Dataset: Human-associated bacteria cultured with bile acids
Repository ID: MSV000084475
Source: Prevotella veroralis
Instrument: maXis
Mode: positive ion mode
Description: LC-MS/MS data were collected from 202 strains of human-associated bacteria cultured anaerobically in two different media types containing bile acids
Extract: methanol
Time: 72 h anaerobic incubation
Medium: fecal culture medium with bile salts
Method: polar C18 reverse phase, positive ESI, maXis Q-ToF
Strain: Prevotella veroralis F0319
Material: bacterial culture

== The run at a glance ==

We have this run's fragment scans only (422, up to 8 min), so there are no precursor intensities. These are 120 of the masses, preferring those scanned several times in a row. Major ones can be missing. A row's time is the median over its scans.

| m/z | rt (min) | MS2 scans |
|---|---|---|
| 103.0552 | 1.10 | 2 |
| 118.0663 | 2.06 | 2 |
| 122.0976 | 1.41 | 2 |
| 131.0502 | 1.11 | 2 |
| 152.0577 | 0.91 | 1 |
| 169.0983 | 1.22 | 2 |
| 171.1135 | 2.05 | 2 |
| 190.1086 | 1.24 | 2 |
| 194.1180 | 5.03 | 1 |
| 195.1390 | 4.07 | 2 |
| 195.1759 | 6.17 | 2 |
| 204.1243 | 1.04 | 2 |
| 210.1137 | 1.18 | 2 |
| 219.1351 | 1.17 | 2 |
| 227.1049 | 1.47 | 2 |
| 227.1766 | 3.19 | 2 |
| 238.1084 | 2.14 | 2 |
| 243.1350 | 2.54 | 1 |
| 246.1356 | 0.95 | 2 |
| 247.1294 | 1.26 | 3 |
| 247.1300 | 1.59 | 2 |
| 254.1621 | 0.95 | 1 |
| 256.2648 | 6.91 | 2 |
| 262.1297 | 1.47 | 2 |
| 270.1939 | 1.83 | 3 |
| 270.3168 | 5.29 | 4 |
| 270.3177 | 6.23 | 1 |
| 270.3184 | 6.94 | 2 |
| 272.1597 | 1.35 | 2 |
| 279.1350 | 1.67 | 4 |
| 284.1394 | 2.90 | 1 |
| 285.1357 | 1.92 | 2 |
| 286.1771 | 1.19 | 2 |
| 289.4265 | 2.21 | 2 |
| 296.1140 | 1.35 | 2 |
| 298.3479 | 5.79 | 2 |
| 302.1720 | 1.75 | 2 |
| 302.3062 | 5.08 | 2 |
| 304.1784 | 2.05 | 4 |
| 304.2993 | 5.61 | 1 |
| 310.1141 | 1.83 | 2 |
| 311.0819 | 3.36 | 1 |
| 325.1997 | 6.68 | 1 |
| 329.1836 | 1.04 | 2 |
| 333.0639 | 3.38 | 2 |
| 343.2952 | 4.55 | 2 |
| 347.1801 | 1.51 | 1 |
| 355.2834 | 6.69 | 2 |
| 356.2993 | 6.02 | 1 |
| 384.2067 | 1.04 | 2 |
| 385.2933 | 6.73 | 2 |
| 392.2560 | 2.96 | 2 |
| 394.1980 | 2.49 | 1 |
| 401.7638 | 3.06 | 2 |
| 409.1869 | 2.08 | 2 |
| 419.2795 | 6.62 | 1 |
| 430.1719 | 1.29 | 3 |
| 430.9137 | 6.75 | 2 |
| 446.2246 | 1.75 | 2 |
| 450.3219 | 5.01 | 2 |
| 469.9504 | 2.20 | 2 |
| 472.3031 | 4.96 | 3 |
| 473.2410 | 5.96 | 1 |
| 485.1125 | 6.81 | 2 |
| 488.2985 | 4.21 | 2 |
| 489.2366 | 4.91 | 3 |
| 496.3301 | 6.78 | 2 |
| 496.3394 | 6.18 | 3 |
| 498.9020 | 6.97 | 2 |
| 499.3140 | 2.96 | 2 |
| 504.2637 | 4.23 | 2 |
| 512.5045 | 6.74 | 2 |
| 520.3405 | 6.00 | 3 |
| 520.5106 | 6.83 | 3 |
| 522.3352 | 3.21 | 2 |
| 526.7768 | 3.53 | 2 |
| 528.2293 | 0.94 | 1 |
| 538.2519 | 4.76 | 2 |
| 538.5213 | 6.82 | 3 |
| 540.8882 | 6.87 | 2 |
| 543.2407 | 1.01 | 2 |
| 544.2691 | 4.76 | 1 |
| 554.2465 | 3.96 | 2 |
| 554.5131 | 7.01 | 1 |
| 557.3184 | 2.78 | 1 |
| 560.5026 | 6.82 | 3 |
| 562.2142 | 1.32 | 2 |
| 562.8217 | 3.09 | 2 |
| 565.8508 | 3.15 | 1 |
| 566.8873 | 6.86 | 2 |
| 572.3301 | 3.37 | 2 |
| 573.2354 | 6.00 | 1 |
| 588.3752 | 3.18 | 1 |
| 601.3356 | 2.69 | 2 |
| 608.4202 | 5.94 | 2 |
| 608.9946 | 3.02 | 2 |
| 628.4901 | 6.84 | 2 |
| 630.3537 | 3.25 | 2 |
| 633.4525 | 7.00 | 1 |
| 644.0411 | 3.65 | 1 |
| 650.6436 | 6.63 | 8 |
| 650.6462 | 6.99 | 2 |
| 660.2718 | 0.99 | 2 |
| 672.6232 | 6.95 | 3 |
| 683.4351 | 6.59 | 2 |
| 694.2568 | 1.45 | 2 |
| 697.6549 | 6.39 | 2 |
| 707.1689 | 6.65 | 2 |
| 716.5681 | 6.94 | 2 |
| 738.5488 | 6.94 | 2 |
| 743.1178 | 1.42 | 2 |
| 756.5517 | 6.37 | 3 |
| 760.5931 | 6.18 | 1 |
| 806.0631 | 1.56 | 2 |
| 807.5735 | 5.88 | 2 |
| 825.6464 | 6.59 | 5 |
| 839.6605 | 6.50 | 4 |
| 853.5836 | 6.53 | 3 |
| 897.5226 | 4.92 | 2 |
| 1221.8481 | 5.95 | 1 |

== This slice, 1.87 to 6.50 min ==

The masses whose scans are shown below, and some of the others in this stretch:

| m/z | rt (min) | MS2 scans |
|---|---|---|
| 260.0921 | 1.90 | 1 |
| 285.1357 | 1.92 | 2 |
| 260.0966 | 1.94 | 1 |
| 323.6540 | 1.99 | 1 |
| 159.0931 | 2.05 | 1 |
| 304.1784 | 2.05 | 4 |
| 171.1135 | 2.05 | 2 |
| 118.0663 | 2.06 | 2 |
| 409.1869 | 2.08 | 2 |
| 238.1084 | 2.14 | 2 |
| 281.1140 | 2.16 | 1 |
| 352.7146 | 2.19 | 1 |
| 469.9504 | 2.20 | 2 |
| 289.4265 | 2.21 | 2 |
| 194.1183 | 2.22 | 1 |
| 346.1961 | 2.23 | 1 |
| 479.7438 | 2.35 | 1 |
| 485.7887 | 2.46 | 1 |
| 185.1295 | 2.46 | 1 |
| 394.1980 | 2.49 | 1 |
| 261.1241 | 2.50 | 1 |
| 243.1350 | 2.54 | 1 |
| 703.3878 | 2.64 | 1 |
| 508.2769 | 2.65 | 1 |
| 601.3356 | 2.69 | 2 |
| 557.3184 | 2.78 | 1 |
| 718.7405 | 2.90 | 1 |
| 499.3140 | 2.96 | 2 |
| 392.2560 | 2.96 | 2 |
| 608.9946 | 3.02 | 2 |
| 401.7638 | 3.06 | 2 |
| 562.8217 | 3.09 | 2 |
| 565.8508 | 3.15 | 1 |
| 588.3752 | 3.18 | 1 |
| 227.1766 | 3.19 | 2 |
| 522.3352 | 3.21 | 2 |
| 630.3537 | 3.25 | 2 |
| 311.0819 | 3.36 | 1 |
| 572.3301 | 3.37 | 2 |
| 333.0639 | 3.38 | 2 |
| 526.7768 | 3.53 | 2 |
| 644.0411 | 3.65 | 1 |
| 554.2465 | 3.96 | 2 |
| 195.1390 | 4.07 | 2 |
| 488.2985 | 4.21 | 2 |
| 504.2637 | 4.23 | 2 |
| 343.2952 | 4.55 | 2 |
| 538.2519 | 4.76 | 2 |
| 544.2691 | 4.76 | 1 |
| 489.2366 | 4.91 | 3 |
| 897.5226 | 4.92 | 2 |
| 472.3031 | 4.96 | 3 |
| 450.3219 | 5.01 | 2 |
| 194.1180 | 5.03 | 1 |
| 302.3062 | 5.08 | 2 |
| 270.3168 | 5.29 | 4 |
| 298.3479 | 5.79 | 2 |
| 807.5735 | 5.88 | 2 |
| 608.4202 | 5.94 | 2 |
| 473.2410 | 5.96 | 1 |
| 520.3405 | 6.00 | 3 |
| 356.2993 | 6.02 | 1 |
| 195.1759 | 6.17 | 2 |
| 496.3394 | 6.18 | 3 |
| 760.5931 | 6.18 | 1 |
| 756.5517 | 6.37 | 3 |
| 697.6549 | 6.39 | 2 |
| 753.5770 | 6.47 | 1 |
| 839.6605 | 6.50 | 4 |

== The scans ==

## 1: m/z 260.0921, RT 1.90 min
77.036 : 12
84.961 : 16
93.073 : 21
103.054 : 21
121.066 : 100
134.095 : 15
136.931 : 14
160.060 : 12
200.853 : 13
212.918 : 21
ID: Ion C14H14NO4+, likely [M+H]+ of C14H13NO4; structure open.

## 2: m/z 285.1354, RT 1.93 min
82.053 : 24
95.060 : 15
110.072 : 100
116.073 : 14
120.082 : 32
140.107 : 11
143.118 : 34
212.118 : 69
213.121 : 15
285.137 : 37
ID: [M+H]+ of C15H16N4O2; a weak lead is CYCLO(-HIS-PHE), O=C1NC(Cc2cnc[nH]2)C(=O)NC1Cc1ccccc1 or something close to it. Likely class: Carboxylic acids and derivatives.
Fragment ions:
  95.060 = C5H7N2+
  110.072 = C5H8N3+
  116.073 = C5H10NO2+
  120.082 = C8H10N+
  212.118 = C13H14N3+
  285.137 = C15H17N4O2+ precursor

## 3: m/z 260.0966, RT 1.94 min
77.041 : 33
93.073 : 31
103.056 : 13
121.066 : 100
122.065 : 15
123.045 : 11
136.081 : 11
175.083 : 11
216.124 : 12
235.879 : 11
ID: Tentative composition C11H18NO4S+.
Fragment ions:
  103.056 = C8H7+
  121.066 = C8H9O+
  122.065 = C4H12NOS+
  123.045 = C7H7O2+
  136.081 = C5H14NOS+
  216.124 = C10H18NO4+

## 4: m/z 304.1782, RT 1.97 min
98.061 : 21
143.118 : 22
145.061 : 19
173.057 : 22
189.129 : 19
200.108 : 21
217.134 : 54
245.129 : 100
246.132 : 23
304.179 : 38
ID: Ion C15H22N5O2+, likely [M+H]+ of C15H21N5O2; structure open. This scan alone may not settle the call.
Ranked candidates for C15H21N5O2 [M+H]+:
  N=C(N)NCCCC1NC(=O)C(Cc2ccccc2)NC1=O 18%
  not listed 82%
Fragment ions:
  98.061 = C5H8NO+
  200.108 = C13H14NO+
  217.134 = C13H17N2O+
  304.179 = C15H22N5O2+ precursor

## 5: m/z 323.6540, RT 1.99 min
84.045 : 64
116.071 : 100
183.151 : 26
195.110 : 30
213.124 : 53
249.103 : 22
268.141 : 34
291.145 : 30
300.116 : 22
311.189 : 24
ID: Fragments with one fitting formula: 116.071 C5H10NO2+, 84.045 C4H6NO+. Often a marker: 84.045 (glutamate or glutamine fragment); isomers are possible. No confident formula. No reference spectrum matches.

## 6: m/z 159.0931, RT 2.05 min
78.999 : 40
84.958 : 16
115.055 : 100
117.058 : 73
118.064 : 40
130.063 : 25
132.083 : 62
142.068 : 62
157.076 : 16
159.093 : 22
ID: The ion is C10H11N2+. This scan alone may not settle the call.
Fragment ions:
  115.055 = C9H7+
  132.083 = C9H10N+
  159.093 = C10H11N2+ precursor

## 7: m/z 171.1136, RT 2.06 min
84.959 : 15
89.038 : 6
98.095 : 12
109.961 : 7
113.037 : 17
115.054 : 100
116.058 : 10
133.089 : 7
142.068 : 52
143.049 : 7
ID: Tentative composition C8H15N2O2+. Much of the strong signal is not assigned to this ion.

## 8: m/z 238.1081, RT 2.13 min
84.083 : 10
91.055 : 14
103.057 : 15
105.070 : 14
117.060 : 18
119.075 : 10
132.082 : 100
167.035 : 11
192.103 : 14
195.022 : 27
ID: Ion C12H16NO4+, likely [M+H]+ of C12H15NO4; structure open.
Fragment ions:
  84.083 = C5H10N+
  91.055 = C7H7+
  105.070 = C8H9+
  132.082 = C9H10N+
  167.035 = C8H7O4+
  192.103 = C11H14NO2+

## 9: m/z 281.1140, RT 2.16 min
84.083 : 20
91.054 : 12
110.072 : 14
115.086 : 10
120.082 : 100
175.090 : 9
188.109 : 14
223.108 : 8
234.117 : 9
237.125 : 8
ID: Tentative composition C13H17N2O5+.
Ranked candidates for C13H16N2O5 [M+H]+:
  H-phe-asp-oh, NC(Cc1ccccc1)C(=O)NC(CC(=O)O)C(=O)O 23%
  Asp-Phe, NC(CC(=O)O)C(=O)NC(Cc1ccccc1)C(=O)O 14%
  not listed 63%
Fragment ions:
  91.054 = C7H7+
  120.082 = C8H10N+
  188.109 = C12H14NO+
  223.108 = C11H15N2O3+
  237.125 = C12H17N2O3+

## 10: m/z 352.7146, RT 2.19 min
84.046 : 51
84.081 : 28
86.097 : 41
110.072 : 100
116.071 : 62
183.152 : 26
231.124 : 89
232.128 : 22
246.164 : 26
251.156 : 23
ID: Fragments with one fitting formula: 116.071 C5H10NO2+, 86.097 C5H12N+, 84.081 C5H10N+, 84.046 C4H6NO+. Often a marker: 86.097 (leucine or isoleucine immonium), 84.081 (lysine or pipecolate immonium), 84.046 (glutamate or glutamine fragment); isomers are possible. No confident formula. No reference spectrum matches.

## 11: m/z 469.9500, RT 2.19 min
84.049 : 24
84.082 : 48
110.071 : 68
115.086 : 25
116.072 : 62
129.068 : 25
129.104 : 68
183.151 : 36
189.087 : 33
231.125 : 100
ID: Fragments with one fitting formula: 116.072 C5H10NO2+, 115.086 C5H11N2O+, 84.082 C5H10N+. Often a marker: 84.082 (lysine or pipecolate immonium); isomers are possible. No confident formula. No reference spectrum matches.

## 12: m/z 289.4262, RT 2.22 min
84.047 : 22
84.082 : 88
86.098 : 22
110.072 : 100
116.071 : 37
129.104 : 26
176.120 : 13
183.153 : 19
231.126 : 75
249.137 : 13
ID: Fragments with one fitting formula: 86.098 C5H12N+, 84.082 C5H10N+. Often a marker: 86.098 (leucine or isoleucine immonium), 84.082 (lysine or pipecolate immonium); isomers are possible. No confident formula. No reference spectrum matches.

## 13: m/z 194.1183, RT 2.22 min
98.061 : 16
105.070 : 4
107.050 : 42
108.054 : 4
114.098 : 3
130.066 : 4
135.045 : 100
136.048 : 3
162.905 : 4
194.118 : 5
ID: Ion C11H16NO2+, likely [M+H]+ of C11H15NO2; structure open.
Fragment ions:
  98.061 = C5H8NO+
  107.050 = C7H7O+
  130.066 = C9H8N+
  135.045 = C8H7O2+
  194.118 = C11H16NO2+ precursor

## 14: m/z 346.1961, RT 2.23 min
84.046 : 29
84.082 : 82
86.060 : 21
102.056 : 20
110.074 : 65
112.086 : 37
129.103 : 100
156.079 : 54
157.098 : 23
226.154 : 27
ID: Tentative composition C15H28N3O6+. This scan alone may not settle the call.
Fragment ions:
  84.046 = C4H6NO+
  84.082 = C5H10N+
  86.060 = C4H8NO+
  102.056 = C4H8NO2+
  112.086 = C5H10N3+
  129.103 = C6H13N2O+
  157.098 = C7H13N2O2+

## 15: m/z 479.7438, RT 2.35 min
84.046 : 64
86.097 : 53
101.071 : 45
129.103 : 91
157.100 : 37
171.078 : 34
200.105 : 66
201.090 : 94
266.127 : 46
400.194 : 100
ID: Fragments with one fitting formula: 101.071 C4H9N2O+, 86.097 C5H12N+, 84.046 C4H6NO+. Often a marker: 86.097 (leucine or isoleucine immonium), 84.046 (glutamate or glutamine fragment); isomers are possible. No confident formula. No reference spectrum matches.

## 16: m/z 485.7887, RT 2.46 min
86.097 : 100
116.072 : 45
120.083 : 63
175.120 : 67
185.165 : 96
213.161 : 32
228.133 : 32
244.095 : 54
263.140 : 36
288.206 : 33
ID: Fragments with one fitting formula: 120.083 C8H10N+, 116.072 C5H10NO2+, 86.097 C5H12N+. Often a marker: 120.083 (phenylalanine immonium), 86.097 (leucine or isoleucine immonium); isomers are possible. No confident formula. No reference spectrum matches.

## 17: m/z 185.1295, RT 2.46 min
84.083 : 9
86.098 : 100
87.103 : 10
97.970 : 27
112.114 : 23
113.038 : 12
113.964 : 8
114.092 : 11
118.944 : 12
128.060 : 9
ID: Ion C9H17N2O2+, likely [M+H]+ of C9H16N2O2; structure open. Likely class: Carboxylic acids and derivatives.
Fragment ions:
  86.098 = C5H12N+
  112.114 = C7H14N+
  114.092 = C6H12NO+

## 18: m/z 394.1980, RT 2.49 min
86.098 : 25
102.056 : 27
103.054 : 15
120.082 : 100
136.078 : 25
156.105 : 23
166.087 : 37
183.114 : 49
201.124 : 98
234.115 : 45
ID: Likely Glu-Val-Phe, CC(C)C(NC(=O)C(N)CCC(=O)O)C(=O)NC(Cc1ccccc1)C(=O)O or a close isomer (C19H27N3O6, [M+H]+).
Ranked candidates for C19H27N3O6 [M+H]+:
  Glu-Val-Phe, CC(C)C(NC(=O)C(N)CCC(=O)O)C(=O)NC(Cc1ccccc1)C(=O)O 31%
  Val-Glu-Phe, CC(C)C(N)C(=O)NC(CCC(=O)O)C(=O)NC(Cc1ccccc1)C(=O)O 4%
  not listed 65%
Fragment ions:
  86.098 = C5H12N+
  102.056 = C4H8NO2+
  103.054 = C8H7+
  120.082 = C8H10N+
  136.078 = C8H10NO+
  166.087 = C9H12NO2+
  183.114 = C9H15N2O2+
  201.124 = C9H17N2O3+
  234.115 = C13H16NO3+

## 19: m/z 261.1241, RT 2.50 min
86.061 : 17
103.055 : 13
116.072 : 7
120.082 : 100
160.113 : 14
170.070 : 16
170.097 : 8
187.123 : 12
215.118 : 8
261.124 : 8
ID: Tentatively cyclo(Phe-4-Hyp), O=C1C(Cc2ccccc2)N=C(O)C2CC(O)CN12 (C14H16N2O3, [M+H]+). Likely class: Carboxylic acids and derivatives.
Ranked candidates for C14H16N2O3 [M+H]+:
  cyclo(Phe-4-Hyp), O=C1C(Cc2ccccc2)N=C(O)C2CC(O)CN12 67%
  cyclo(-L-Phe-D-6-Hyp), O=C1C(Cc2ccccc2)N=C(O)C2(O)CCCN12 10%
  not listed 23%
Fragment ions:
  86.061 = C4H8NO+
  103.055 = C8H7+
  116.072 = C5H10NO2+
  120.082 = C8H10N+
  160.113 = C11H14N+
  170.097 = C12H12N+
  187.123 = C12H15N2+
  215.118 = C13H15N2O+
  261.124 = C14H17N2O3+ precursor

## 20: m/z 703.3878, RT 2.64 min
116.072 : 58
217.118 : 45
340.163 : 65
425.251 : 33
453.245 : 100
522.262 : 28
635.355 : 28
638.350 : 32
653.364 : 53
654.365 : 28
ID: Fragments with one fitting formula: 116.072 C5H10NO2+. No confident formula. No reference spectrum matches.

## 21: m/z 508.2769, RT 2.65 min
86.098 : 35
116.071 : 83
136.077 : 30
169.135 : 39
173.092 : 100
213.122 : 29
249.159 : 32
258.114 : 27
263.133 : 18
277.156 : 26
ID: Fragments with one fitting formula: 116.071 C5H10NO2+, 86.098 C5H12N+. Often a marker: 86.098 (leucine or isoleucine immonium); isomers are possible. No confident formula. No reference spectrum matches.

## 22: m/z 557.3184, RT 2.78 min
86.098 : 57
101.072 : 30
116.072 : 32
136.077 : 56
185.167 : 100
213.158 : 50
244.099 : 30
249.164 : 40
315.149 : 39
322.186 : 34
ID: Fragments with one fitting formula: 116.072 C5H10NO2+, 101.072 C4H9N2O+, 86.098 C5H12N+. Often a marker: 86.098 (leucine or isoleucine immonium); isomers are possible. No confident formula. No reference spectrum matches.

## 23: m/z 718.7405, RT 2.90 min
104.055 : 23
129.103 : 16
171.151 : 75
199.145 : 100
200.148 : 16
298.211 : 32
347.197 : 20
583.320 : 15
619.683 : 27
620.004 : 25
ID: No confident formula. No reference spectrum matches.

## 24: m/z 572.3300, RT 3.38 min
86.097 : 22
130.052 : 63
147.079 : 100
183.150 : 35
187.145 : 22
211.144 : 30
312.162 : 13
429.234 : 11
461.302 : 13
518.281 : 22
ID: Fragments with one fitting formula: 86.097 C5H12N+. Often a marker: 86.097 (leucine or isoleucine immonium); isomers are possible. No confident formula. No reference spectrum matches.

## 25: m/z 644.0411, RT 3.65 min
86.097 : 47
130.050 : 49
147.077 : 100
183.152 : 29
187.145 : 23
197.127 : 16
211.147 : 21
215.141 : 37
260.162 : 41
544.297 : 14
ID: Fragments with one fitting formula: 147.077 C5H11N2O3+, 86.097 C5H12N+. Often a marker: 86.097 (leucine or isoleucine immonium); isomers are possible. No confident formula. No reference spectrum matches.

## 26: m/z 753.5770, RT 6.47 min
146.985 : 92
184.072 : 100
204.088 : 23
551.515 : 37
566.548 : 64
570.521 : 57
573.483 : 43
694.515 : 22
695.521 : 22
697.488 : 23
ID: No confident formula. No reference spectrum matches.

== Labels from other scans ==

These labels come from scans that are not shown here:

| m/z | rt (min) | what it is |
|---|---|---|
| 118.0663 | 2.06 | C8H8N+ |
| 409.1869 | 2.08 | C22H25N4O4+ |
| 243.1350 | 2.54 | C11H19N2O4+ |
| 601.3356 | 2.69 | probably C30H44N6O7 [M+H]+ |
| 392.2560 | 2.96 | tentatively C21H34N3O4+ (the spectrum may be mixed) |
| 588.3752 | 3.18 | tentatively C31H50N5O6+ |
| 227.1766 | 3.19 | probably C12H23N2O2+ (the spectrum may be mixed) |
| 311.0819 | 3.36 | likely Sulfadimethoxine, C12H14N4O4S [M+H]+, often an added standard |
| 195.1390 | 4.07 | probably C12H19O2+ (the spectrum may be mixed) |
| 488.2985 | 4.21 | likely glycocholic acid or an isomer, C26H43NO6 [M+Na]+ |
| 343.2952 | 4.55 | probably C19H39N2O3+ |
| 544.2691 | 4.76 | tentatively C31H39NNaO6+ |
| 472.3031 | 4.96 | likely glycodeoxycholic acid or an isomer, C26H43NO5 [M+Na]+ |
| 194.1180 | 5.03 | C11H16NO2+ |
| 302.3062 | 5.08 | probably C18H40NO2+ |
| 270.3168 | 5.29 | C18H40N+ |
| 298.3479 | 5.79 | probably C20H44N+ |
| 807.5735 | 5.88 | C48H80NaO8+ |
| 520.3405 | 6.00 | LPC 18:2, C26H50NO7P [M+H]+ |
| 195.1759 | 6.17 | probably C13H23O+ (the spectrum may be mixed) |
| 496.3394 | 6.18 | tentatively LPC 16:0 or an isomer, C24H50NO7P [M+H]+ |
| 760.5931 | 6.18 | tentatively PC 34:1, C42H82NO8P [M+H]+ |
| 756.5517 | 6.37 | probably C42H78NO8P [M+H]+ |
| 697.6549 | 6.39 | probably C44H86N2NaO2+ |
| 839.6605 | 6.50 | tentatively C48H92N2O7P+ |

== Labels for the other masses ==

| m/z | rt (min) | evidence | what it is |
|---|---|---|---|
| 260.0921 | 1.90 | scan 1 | probably C14H13NO4 [M+H]+ |
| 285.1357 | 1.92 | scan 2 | tentatively CYCLO(-HIS-PHE) or an isomer, C15H16N4O2 [M+H]+ |
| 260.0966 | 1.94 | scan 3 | tentatively C11H18NO4S+ |
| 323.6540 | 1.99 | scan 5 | unassigned |
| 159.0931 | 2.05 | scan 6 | probably C10H11N2+ |
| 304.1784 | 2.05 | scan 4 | probably C15H21N5O2 [M+H]+ |
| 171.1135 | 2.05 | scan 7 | tentatively C8H15N2O2+ (the spectrum may be mixed) |
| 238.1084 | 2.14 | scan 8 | probably C12H15NO4 [M+H]+ |
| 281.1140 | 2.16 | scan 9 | tentatively C13H17N2O5+ |
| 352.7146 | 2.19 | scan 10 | unassigned |
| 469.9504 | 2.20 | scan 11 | unassigned |
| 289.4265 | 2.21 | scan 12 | unassigned |
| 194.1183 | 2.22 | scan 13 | probably C11H15NO2 [M+H]+ |
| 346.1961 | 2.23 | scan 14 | tentatively C15H28N3O6+ |
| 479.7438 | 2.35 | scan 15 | unassigned |
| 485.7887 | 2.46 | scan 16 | unassigned |
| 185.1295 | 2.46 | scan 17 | probably C9H16N2O2 [M+H]+ |
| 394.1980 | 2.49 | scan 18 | likely Glu-Val-Phe or an isomer, C19H27N3O6 [M+H]+ |
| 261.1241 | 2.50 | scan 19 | tentatively cyclo(Phe-4-Hyp), C14H16N2O3 [M+H]+ |
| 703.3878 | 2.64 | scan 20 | unassigned |
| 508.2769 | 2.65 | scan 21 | unassigned |
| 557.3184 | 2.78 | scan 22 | unassigned |
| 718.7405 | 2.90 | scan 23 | unassigned |
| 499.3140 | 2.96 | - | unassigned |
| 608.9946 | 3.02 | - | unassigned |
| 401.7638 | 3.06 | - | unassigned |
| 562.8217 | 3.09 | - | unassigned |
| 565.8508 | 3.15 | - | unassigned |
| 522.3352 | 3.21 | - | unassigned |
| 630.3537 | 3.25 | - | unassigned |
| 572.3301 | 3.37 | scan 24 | unassigned |
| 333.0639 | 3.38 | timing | probably [M+Na]+ of the molecule that gives 311.0819 (likely Sulfadimethoxine), often an added standard |
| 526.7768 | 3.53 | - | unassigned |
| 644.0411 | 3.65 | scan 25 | unassigned |
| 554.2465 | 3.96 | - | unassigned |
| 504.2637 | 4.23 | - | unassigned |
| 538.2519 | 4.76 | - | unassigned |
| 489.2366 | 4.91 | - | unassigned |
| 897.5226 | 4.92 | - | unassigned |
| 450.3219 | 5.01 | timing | probably [M+H]+ of the molecule that gives 472.3031 (likely glycodeoxycholic acid or an isomer) |
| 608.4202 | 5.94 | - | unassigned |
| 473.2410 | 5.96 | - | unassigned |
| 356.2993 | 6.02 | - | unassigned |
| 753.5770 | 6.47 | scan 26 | unassigned |

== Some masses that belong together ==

- At 3.36 min, 2 masses probably come from one molecule, likely Sulfadimethoxine (C12H14N4O4S), often an added standard: 311.0819 [M+H]+ and 333.0639 [M+Na]+.
- At 4.96 min, 2 masses probably come from one molecule, likely glycodeoxycholic acid or an isomer (C26H43NO5): 472.3031 [M+Na]+ and 450.3219 [M+H]+.